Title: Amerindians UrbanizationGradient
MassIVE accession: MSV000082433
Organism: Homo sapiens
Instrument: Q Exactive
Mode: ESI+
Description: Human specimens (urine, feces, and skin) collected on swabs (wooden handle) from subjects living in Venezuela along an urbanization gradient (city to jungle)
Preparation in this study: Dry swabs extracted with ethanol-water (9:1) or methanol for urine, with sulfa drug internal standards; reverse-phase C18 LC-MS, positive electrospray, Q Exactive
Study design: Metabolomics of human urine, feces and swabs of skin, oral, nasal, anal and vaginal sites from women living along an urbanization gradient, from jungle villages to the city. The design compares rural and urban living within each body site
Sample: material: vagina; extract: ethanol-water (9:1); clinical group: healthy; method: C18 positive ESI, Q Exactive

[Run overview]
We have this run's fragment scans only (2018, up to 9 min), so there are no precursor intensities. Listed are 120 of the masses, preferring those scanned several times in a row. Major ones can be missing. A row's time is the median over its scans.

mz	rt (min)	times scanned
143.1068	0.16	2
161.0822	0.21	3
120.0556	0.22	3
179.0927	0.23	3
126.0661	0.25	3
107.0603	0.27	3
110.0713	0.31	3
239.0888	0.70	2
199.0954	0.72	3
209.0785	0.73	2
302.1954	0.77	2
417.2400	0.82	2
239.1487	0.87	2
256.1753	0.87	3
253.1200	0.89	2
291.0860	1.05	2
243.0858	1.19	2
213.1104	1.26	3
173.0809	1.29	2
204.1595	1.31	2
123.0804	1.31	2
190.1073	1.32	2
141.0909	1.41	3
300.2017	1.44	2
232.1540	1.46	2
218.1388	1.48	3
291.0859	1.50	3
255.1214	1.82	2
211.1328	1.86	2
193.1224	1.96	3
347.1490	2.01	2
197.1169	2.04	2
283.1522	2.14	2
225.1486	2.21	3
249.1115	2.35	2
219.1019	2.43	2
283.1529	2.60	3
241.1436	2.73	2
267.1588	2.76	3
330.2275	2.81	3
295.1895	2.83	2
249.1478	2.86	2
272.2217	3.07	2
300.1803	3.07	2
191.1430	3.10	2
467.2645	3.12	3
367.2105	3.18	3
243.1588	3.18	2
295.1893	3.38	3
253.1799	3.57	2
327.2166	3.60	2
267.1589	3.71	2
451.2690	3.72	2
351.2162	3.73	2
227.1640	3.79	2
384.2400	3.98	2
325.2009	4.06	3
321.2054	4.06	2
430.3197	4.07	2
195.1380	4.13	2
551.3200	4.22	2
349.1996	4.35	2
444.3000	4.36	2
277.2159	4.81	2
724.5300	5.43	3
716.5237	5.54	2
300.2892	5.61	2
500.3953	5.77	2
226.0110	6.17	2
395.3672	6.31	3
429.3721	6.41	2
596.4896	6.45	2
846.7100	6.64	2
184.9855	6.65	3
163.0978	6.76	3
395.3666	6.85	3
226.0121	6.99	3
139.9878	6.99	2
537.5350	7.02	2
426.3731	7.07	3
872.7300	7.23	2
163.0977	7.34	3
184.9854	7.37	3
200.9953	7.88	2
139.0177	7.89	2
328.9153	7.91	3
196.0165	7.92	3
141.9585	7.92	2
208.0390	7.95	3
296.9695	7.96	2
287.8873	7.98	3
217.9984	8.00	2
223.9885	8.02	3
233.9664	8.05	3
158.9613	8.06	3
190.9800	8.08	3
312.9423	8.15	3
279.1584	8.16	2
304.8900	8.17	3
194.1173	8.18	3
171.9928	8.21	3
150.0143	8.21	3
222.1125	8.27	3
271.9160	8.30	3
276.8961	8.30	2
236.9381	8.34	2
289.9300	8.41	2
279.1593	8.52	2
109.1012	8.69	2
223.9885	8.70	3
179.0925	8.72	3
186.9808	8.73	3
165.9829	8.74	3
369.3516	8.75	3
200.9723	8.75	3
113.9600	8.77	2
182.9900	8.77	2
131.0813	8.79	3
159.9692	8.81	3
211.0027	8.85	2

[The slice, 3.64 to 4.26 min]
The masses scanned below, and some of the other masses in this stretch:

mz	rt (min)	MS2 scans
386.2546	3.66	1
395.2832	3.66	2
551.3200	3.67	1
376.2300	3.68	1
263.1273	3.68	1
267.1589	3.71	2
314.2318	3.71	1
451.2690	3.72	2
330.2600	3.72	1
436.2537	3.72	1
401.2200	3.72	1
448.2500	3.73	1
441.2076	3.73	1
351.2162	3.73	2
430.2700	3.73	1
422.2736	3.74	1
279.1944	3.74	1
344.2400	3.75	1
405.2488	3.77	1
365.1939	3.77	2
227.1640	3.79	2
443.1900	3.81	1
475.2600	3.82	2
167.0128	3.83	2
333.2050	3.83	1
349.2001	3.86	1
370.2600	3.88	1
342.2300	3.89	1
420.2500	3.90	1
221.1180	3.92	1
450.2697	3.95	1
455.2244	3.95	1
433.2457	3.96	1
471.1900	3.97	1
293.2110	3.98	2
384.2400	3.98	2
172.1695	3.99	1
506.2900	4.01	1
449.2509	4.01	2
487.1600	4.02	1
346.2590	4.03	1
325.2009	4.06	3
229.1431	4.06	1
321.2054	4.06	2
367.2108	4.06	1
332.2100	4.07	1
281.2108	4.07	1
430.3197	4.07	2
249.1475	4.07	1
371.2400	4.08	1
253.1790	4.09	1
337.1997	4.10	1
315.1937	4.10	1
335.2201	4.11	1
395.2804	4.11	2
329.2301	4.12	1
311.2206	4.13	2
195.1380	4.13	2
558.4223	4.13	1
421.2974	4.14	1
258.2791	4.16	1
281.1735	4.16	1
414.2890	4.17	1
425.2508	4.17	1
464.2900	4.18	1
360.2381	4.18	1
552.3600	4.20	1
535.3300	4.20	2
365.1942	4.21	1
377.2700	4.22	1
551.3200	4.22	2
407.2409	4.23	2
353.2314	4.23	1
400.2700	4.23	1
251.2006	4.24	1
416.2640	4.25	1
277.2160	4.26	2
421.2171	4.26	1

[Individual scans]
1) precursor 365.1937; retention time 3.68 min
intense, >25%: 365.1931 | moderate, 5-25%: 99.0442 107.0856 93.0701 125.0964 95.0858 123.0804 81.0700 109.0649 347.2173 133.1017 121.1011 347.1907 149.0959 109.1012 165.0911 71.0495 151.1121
Low-mass fragments fit 151.1121 C10H15O+, 109.1012 C8H13+, 107.0856 C8H11+, 95.0858 C7H11+, 93.0701 C7H9+, 81.0700 C6H9+, 71.0495 C4H7O+. Tentative formulas, best first: C20H29O6+, score 0.17. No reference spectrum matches. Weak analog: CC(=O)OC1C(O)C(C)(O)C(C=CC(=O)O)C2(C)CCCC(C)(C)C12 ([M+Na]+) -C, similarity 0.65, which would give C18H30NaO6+.

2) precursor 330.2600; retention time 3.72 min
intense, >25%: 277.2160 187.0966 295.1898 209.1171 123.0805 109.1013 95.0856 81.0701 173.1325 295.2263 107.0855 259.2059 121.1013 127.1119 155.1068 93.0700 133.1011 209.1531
Low-mass fragments fit 109.1013 C8H13+, 107.0855 C8H11+, 95.0856 C7H11+, 93.0700 C7H9+, 81.0701 C6H9+. No confident formula. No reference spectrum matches.

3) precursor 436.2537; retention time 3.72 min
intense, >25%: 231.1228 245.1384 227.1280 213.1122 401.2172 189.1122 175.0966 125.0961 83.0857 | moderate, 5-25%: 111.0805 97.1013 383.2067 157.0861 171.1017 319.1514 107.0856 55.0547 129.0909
Ion formula probably C20H38NO9+.
Annotated peaks:
  401.2172: C20H33O8+
  383.2067: C20H31O7+
  245.1384: C12H21O5+
  231.1228: C11H19O5+
  227.1280: C12H19O4+
  213.1122: C11H17O4+
  189.1122: C9H17O4+
  175.0966: C8H15O4+
  171.1017: C9H15O3+
  157.0861: C8H13O3+
  129.0909: C7H13O2+
  111.0805: C7H11O+
  107.0856: C8H11+
  97.1013: C7H13+
  83.0857: C6H11+
  55.0547: C4H7+

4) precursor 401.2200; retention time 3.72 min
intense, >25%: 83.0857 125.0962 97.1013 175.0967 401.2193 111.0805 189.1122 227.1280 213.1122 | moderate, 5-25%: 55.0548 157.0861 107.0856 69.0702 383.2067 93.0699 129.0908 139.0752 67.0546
Ion formula probably C20H33O8+. Confidence 0.70.
Annotated peaks:
  401.2193: precursor
  383.2067: C20H31O7+
  227.1280: C12H19O4+
  213.1122: C11H17O4+
  189.1122: C9H17O4+
  175.0967: C8H15O4+
  157.0861: C8H13O3+
  139.0752: C8H11O2+
  129.0908: C7H13O2+
  111.0805: C7H11O+
  107.0856: C8H11+
  97.1013: C7H13+
  93.0699: C7H9+
  83.0857: C6H11+
  69.0702: C5H9+
  67.0546: C5H7+
  55.0548: C4H7+

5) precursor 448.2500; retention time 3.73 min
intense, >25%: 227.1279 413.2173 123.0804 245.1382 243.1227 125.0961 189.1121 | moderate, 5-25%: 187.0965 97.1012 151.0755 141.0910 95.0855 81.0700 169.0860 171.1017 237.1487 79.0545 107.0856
Low-mass fragments fit 107.0856 C8H11+, 97.1012 C7H13+, 95.0855 C7H11+, 81.0700 C6H9+, 79.0545 C6H7+. No confident formula. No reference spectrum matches.

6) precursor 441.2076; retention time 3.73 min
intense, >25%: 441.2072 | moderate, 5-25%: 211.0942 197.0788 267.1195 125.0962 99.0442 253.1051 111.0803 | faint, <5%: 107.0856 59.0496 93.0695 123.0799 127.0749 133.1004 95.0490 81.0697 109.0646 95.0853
Ion formula probably C20H34NaO9+.
Annotated peaks:
  441.2072: precursor
  267.1195: C12H20NaO5+
  253.1051: C11H18NaO5+
  211.0942: C9H16NaO4+
  197.0788: C8H14NaO4+
  127.0749: C7H11O2+
  111.0803: C7H11O+
  109.0646: C7H9O+
  107.0856: C8H11+
  99.0442: C5H7O2+
  95.0853: C7H11+
  95.0490: C6H7O+
  93.0695: C7H9+
  81.0697: C6H9+
  59.0496: C3H7O+

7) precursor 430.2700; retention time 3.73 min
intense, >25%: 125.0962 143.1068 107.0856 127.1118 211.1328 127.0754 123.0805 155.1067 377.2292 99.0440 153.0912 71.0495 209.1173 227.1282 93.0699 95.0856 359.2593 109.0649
Ion formula probably C24H36N3O4+. This scan alone may not settle the call. Confidence 0.88.
Annotated peaks:
  377.2292: C20H31N3O4+•
  359.2593: C23H35O3+
  227.1282: C12H19O4+
  211.1328: C12H19O3+
  209.1173: C12H17O3+
  155.1067: C9H15O2+
  153.0912: C9H13O2+
  143.1068: C8H15O2+
  127.1118: C8H15O+
  127.0754: C7H11O2+
  109.0649: C7H9O+
  107.0856: C8H11+
  99.0440: C5H7O2+
  95.0856: C7H11+
  93.0699: C7H9+
  71.0495: C4H7O+

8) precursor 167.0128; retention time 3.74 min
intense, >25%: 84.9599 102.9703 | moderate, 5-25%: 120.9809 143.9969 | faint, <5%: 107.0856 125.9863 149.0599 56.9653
Reads as inorganic or metal-containing ion. Confidence 0.80.

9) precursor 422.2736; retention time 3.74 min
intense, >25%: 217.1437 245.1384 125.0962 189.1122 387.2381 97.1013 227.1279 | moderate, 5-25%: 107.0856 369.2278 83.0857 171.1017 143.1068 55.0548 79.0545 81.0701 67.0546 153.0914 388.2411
Ion formula probably C20H40NO8+.
Annotated peaks:
  387.2381: C20H35O7+
  369.2278: C20H33O6+
  245.1384: C12H21O5+
  227.1279: C12H19O4+
  217.1437: C11H21O4+
  189.1122: C9H17O4+
  171.1017: C9H15O3+
  153.0914: C9H13O2+
  143.1068: C8H15O2+
  107.0856: C8H11+
  97.1013: C7H13+
  83.0857: C6H11+
  81.0701: C6H9+
  79.0545: C6H7+
  67.0546: C5H7+
  55.0548: C4H7+

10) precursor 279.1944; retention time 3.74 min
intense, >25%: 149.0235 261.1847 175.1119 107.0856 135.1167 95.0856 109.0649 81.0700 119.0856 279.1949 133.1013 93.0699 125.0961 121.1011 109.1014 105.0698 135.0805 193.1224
Composition C17H27O3+; not identified further. Confidence 1.00.
Annotated peaks:
  279.1949: precursor
  261.1847: C17H25O2+
  193.1224: C12H17O2+
  175.1119: C12H15O+
  135.1167: C10H15+
  135.0805: C9H11O+
  119.0856: C9H11+
  109.1014: C8H13+
  109.0649: C7H9O+
  107.0856: C8H11+
  105.0698: C8H9+
  95.0856: C7H11+
  93.0699: C7H9+
  81.0700: C6H9+

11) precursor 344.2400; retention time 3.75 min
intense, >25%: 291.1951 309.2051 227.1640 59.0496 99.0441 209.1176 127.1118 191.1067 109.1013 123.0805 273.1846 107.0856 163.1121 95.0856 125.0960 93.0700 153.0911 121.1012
Ion formula probably C16H35NNaO5+. Another ion of the same compound would help confirm this. Confidence 0.65.
Annotated peaks:
  227.1640: C13H23O3+
  163.1121: C11H15O+
  153.0911: C9H13O2+
  127.1118: C8H15O+
  109.1013: C8H13+
  107.0856: C8H11+
  99.0441: C5H7O2+
  95.0856: C7H11+
  93.0700: C7H9+
  59.0496: C3H7O+

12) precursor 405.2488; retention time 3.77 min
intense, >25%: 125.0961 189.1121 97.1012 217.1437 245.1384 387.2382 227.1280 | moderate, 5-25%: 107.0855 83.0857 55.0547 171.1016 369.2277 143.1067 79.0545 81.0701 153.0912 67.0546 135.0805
Ion formula probably C20H37O8+.
Annotated peaks:
  387.2382: C20H35O7+
  369.2277: C20H33O6+
  245.1384: C12H21O5+
  227.1280: C12H19O4+
  217.1437: C11H21O4+
  189.1121: C9H17O4+
  171.1016: C9H15O3+
  153.0912: C9H13O2+
  143.1067: C8H15O2+
  135.0805: C9H11O+
  107.0855: C8H11+
  97.1012: C7H13+
  83.0857: C6H11+
  81.0701: C6H9+
  79.0545: C6H7+
  67.0546: C5H7+
  55.0547: C4H7+

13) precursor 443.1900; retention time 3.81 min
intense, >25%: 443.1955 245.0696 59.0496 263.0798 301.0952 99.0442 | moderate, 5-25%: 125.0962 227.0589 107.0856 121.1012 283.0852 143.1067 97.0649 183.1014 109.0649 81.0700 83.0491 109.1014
Low-mass fragments fit 109.1014 C8H13+, 107.0856 C8H11+, 81.0700 C6H9+, 59.0496 C3H7O+. No confident formula. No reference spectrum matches.

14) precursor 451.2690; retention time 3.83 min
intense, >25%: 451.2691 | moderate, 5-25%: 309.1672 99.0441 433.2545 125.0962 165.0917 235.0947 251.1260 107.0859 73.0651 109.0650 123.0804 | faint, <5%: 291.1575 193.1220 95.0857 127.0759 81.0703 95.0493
Low-mass fragments fit 127.0759 C7H11O2+, 107.0859 C8H11+, 95.0857 C7H11+, 81.0703 C6H9+, 73.0651 C4H9O+. Tentative formulas, best first: C23H40NaO7+, score 0.18. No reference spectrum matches.

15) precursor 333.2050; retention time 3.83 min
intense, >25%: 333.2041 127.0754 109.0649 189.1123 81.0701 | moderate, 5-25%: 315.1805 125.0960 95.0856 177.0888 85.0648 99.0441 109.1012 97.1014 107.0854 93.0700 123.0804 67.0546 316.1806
Ion C20H29O4+, likely [M+H]+ of C20H28O4; structure open. This scan alone may not settle the call. Confidence 0.78.
Annotated peaks:
  333.2041: precursor
  189.1123: C9H17O4+
  127.0754: C7H11O2+
  109.1012: C8H13+
  109.0649: C7H9O+
  107.0854: C8H11+
  99.0441: C5H7O2+
  97.1014: C7H13+
  95.0856: C7H11+
  93.0700: C7H9+
  85.0648: C5H9O+
  81.0701: C6H9+
  67.0546: C5H7+

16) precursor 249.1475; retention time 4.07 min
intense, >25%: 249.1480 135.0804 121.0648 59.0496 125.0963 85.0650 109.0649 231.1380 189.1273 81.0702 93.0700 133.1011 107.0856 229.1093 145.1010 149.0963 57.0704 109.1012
Ion C15H21O3+, likely [M+H]+ of C15H20O3; structure open. This scan alone may not settle the call. Confidence 0.78.
Annotated peaks:
  249.1480: precursor
  231.1380: C15H19O2+
  189.1273: C13H17O+
  149.0963: C10H13O+
  145.1010: C11H13+
  135.0804: C9H11O+
  121.0648: C8H9O+
  109.1012: C8H13+
  109.0649: C7H9O+
  107.0856: C8H11+
  93.0700: C7H9+
  85.0650: C5H9O+
  81.0702: C6H9+
  59.0496: C3H7O+
  57.0704: C4H9+

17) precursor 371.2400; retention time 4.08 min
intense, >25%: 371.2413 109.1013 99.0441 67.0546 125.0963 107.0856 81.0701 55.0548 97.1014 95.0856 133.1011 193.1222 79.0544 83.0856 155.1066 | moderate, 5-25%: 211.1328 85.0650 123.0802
Ion formula probably C18H36NaO6+. Another ion of the same compound would help confirm this. Confidence 0.70.
Annotated peaks:
  371.2413: precursor
  193.1222: C12H17O2+
  155.1066: C9H15O2+
  109.1013: C8H13+
  107.0856: C8H11+
  99.0441: C5H7O2+
  97.1014: C7H13+
  95.0856: C7H11+
  85.0650: C5H9O+
  83.0856: C6H11+
  81.0701: C6H9+
  79.0544: C6H7+
  67.0546: C5H7+
  55.0548: C4H7+

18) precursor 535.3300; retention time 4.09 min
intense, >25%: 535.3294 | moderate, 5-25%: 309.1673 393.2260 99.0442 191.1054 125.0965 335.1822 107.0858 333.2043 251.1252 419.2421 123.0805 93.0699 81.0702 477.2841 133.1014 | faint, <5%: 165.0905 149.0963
Low-mass fragments fit 107.0858 C8H11+, 93.0699 C7H9+, 81.0702 C6H9+. No confident formula. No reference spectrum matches.

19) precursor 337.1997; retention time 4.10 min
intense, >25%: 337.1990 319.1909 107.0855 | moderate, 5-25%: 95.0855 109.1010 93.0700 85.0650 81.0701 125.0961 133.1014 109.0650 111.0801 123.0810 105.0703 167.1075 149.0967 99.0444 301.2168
Composition C19H29O5+; not identified further. This scan alone may not settle the call. Confidence 0.91.
Annotated peaks:
  337.1990: precursor
  319.1909: C19H27O4+
  167.1075: C10H15O2+
  149.0967: C10H13O+
  111.0801: C7H11O+
  109.1010: C8H13+
  109.0650: C7H9O+
  107.0855: C8H11+
  105.0703: C8H9+
  99.0444: C5H7O2+
  95.0855: C7H11+
  93.0700: C7H9+
  85.0650: C5H9O+
  81.0701: C6H9+

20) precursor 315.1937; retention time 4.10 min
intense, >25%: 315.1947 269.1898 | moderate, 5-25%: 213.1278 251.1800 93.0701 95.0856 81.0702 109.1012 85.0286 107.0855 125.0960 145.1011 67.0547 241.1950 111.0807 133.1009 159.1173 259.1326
Composition C18H28NaO3+; not identified further. Another ion of the same compound would help confirm this. Confidence 0.95.
Annotated peaks:
  315.1947: precursor
  241.1950: C18H25+
  213.1278: C15H17O+
  159.1173: C12H15+
  145.1011: C11H13+
  111.0807: C7H11O+
  109.1012: C8H13+
  107.0855: C8H11+
  95.0856: C7H11+
  93.0701: C7H9+
  85.0286: C4H5O2+
  81.0702: C6H9+
  67.0547: C5H7+

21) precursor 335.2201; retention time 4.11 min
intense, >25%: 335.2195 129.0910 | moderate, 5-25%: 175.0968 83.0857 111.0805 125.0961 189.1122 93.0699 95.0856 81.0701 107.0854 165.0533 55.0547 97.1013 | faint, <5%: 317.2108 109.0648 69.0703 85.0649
Losses from the precursor: H2O to 317.2108. Tentative formulas, best first: C20H31O4+, score 0.87; C18H32NaO4+, score 0.11. Assuming C20H31O4+: assigned product ions: 317.2108 C20H29O3+, 189.1122 C9H17O4+, 175.0968 C8H15O4+, 129.0910 C7H13O2+, 111.0805 C7H11O+, 109.0648 C7H9O+, 107.0854 C8H11+, 97.1013 C7H13+, 95.0856 C7H11+, 93.0699 C7H9+, 85.0649 C5H9O+, 83.0857 C6H11+, 81.0701 C6H9+, 69.0703 C5H9+, 55.0547 C4H7+. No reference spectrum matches. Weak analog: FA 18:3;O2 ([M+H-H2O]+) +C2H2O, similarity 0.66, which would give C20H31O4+.

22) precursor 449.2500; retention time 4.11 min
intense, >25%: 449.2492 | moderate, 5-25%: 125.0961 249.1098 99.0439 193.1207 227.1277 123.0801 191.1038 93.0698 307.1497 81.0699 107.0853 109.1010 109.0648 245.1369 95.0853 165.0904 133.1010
Ion C23H38NaO7+, likely [M+Na]+ of C23H38O7; structure open. This scan alone may not settle the call. Confidence 0.70.
Annotated peaks:
  449.2492: precursor
  249.1098: C12H18NaO4+
  245.1369: C10H22NaO5+
  227.1277: C12H19O4+
  193.1207: C10H18NaO2+
  191.1038: C10H16NaO2+
  165.0904: C10H13O2+
  109.1010: C8H13+
  109.0648: C7H9O+
  107.0853: C8H11+
  99.0439: C5H7O2+
  95.0853: C7H11+
  93.0698: C7H9+
  81.0699: C6H9+

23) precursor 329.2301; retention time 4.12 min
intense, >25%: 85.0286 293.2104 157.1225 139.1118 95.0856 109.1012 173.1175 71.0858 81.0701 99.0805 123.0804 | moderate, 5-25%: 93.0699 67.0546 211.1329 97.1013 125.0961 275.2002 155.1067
Ion C18H33O5+, likely [M+H]+ of C18H32O5; structure open. Confidence 0.81.
Annotated peaks:
  293.2104: C18H29O3+
  275.2002: C18H27O2+
  211.1329: C12H19O3+
  173.1175: C9H17O3+
  157.1225: C9H17O2+
  155.1067: C9H15O2+
  139.1118: C9H15O+
  109.1012: C8H13+
  99.0805: C6H11O+
  97.1013: C7H13+
  95.0856: C7H11+
  93.0699: C7H9+
  85.0286: C4H5O2+
  81.0701: C6H9+
  71.0858: C5H11+
  67.0546: C5H7+

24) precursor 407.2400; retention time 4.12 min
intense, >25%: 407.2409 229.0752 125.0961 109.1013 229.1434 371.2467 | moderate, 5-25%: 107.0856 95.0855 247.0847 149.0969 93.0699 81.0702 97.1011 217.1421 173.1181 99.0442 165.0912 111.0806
Ion formula probably C21H36NaO6+. Another ion of the same compound would help confirm this. Confidence 0.72.
Annotated peaks:
  407.2409: precursor
  229.1434: C12H21O4+
  173.1181: C9H17O3+
  165.0912: C10H13O2+
  149.0969: C10H13O+
  111.0806: C7H11O+
  109.1013: C8H13+
  107.0856: C8H11+
  99.0442: C5H7O2+
  97.1011: C7H13+
  95.0855: C7H11+
  93.0699: C7H9+
  81.0702: C6H9+

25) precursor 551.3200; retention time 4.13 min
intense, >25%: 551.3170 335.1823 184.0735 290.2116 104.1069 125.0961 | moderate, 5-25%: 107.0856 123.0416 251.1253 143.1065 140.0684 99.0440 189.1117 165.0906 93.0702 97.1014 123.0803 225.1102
Low-mass fragments fit 107.0856 C8H11+, 104.1069 C5H14NO+, 97.1014 C7H13+, 93.0702 C7H9+. No confident formula. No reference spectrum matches.

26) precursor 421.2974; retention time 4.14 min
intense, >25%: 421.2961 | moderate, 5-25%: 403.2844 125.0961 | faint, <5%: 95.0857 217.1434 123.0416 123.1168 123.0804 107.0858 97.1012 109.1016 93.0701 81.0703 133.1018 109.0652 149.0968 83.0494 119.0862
Tentative formulas, best first: C25H41O5+, score 0.78. Assuming C25H41O5+: assigned product ions: 403.2844 C25H39O4+, 217.1434 C11H21O4+, 149.0968 C10H13O+, 123.1168 C9H15+, 119.0862 C9H11+, 109.1016 C8H13+, 109.0652 C7H9O+, 107.0858 C8H11+, 97.1012 C7H13+, 95.0857 C7H11+, 93.0701 C7H9+, 83.0494 C5H7O+, 81.0703 C6H9+. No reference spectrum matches.

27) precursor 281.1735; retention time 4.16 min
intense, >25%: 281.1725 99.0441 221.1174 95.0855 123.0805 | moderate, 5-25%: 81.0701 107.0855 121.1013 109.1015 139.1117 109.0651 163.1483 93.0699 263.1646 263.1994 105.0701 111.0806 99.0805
Tentative formulas, best first: C16H25O4+, score 0.83. Top candidate: [M+H]+ of C16H24O4. Assuming C16H25O4+: assigned ions: 263.1646 C16H23O3+, 221.1174 C13H17O3+, 163.1483 C12H19+, 139.1117 C9H15O+, 111.0806 C7H11O+, 109.1015 C8H13+, 109.0651 C7H9O+, 107.0855 C8H11+, 105.0701 C8H9+, 99.0805 C6H11O+, 99.0441 C5H7O2+, 95.0855 C7H11+, 93.0699 C7H9+, 81.0701 C6H9+. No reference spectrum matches.

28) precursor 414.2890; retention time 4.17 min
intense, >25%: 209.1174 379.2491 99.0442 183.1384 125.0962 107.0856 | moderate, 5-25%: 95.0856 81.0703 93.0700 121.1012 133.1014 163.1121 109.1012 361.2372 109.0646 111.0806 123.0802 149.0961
Low-mass fragments fit 163.1121 C11H15O+, 109.1012 C8H13+, 107.0856 C8H11+, 95.0856 C7H11+, 93.0700 C7H9+, 81.0703 C6H9+. No confident formula. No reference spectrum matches.

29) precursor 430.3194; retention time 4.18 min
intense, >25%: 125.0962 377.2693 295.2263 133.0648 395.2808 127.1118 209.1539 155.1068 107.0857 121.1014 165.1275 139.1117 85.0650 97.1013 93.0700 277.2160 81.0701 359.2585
Ion C23H44NO6+, likely [M+NH4]+ of C23H40O6; structure open. Confidence 0.88.
Annotated peaks:
  395.2808: C23H39O5+
  377.2693: C23H37O4+
  359.2585: C23H35O3+
  295.2263: C18H31O3+
  209.1539: C13H21O2+
  165.1275: C11H17O+
  155.1068: C9H15O2+
  139.1117: C9H15O+
  133.0648: C9H9O+
  127.1118: C8H15O+
  107.0857: C8H11+
  97.1013: C7H13+
  93.0700: C7H9+
  85.0650: C5H9O+
  81.0701: C6H9+

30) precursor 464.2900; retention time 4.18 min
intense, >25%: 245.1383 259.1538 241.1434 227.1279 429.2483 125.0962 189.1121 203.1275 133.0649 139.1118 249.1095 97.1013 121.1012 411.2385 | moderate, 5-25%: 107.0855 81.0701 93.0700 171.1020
Low-mass fragments fit 171.1020 C9H15O3+, 107.0855 C8H11+, 97.1013 C7H13+, 93.0700 C7H9+, 81.0701 C6H9+. No confident formula. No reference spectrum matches.

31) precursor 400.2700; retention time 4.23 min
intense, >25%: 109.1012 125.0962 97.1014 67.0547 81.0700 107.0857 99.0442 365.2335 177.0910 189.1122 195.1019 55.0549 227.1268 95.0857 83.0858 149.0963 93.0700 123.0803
Ion formula probably C21H38NO6+. Another ion of the same compound would help confirm this. Confidence 0.50.
Annotated peaks:
  365.2335: C21H33O5+
  227.1268: C12H19O4+
  195.1019: C11H15O3+
  189.1122: C9H17O4+
  177.0910: C11H13O2+
  149.0963: C10H13O+
  109.1012: C8H13+
  107.0857: C8H11+
  99.0442: C5H7O2+
  97.1014: C7H13+
  95.0857: C7H11+
  93.0700: C7H9+
  83.0858: C6H11+
  81.0700: C6H9+
  67.0547: C5H7+
  55.0549: C4H7+

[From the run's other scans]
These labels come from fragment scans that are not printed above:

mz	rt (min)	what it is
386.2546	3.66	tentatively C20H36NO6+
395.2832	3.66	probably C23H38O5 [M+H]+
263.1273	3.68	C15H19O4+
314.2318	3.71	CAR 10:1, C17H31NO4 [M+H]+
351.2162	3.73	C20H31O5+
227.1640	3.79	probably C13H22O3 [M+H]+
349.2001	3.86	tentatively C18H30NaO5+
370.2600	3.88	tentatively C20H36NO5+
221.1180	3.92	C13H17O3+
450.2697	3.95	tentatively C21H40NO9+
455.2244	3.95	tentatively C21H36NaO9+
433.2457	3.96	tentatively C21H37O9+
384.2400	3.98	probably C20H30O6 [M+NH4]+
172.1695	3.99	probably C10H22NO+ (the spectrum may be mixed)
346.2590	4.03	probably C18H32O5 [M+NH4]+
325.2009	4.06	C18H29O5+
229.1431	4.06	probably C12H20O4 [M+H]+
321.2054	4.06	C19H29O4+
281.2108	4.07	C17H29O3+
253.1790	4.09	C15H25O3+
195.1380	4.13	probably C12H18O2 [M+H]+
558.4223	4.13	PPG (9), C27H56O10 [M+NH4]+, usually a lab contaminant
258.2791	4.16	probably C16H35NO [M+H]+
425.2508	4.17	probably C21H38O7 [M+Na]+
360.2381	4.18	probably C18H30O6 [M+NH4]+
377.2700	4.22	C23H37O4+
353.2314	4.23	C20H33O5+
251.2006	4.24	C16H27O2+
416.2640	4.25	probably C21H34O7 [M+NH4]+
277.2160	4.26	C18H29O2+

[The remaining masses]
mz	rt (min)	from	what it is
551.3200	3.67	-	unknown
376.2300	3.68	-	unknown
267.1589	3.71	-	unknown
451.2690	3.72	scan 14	unknown
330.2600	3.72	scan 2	unknown
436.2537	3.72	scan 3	tentatively C20H38NO9+
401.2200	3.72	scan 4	tentatively C20H33O8+
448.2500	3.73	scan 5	unknown
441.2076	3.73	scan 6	tentatively C20H34NaO9+
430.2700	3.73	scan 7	tentatively C24H36N3O4+
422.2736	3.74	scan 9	tentatively C20H40NO8+
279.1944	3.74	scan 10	C17H27O3+
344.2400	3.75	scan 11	tentatively C16H35NNaO5+
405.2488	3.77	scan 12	tentatively C20H37O8+
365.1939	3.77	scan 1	unknown
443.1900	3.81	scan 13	unknown
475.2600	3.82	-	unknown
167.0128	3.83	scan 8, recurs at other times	probably an inorganic or metal-containing ion (perhaps background, or a peak's tail)
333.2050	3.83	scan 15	probably C20H28O4 [M+H]+
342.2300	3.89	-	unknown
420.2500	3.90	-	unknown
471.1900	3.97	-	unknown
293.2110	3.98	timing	probably [M+H-2H2O]+ of the molecule that gives 346.2590 (C18H32O5)
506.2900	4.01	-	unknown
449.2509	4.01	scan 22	probably C23H38O7 [M+Na]+
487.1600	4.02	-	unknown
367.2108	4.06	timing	probably [M+H]+ of the molecule that gives 384.2400 (C20H30O6)
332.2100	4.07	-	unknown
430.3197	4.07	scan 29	probably C23H40O6 [M+NH4]+
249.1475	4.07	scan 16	probably C15H20O3 [M+H]+
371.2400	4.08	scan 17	tentatively C18H36NaO6+
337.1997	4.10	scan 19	probably C19H29O5+
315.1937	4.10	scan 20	probably C18H28NaO3+
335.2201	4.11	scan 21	unknown
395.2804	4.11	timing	probably [M+H-H2O]+ of the molecule that gives 430.3197 (C23H40O6)
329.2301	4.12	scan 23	probably C18H32O5 [M+H]+
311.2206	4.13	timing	probably [M+H-H2O]+ of the molecule that gives 329.2301 (C18H32O5)
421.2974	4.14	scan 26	unknown
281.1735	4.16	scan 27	unknown
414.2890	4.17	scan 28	unknown
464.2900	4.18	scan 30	unknown
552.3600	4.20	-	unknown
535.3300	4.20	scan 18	unknown
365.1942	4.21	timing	probably [M+Na]+ of the molecule that gives 360.2381 (C18H30O6)
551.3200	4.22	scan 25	unknown
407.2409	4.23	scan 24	tentatively C21H36NaO6+
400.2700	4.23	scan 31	tentatively C21H38NO6+
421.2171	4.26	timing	probably [M+Na]+ of the molecule that gives 416.2640 (C21H34O7)

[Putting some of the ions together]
- At 3.98 min, 2 masses probably come from one molecule, C20H30O6: 384.2400 [M+NH4]+ and 367.2108 [M+H]+.
- At 4.03 min, 2 masses probably come from one molecule, C18H32O5: 346.2590 [M+NH4]+ and 293.2110 [M+H-2H2O]+.
- At 4.07 min, 2 masses probably come from one molecule, C23H40O6: 430.3197 [M+NH4]+ and 395.2804 [M+H-H2O]+.
- At 4.12 min, 2 masses probably come from one molecule, C18H32O5: 329.2301 [M+H]+ and 311.2206 [M+H-H2O]+.
- At 4.18 min, 2 masses probably come from one molecule, C18H30O6: 360.2381 [M+NH4]+ and 365.1942 [M+Na]+.
- At 4.25 min, 2 masses probably come from one molecule, C21H34O7: 416.2640 [M+NH4]+ and 421.2171 [M+Na]+.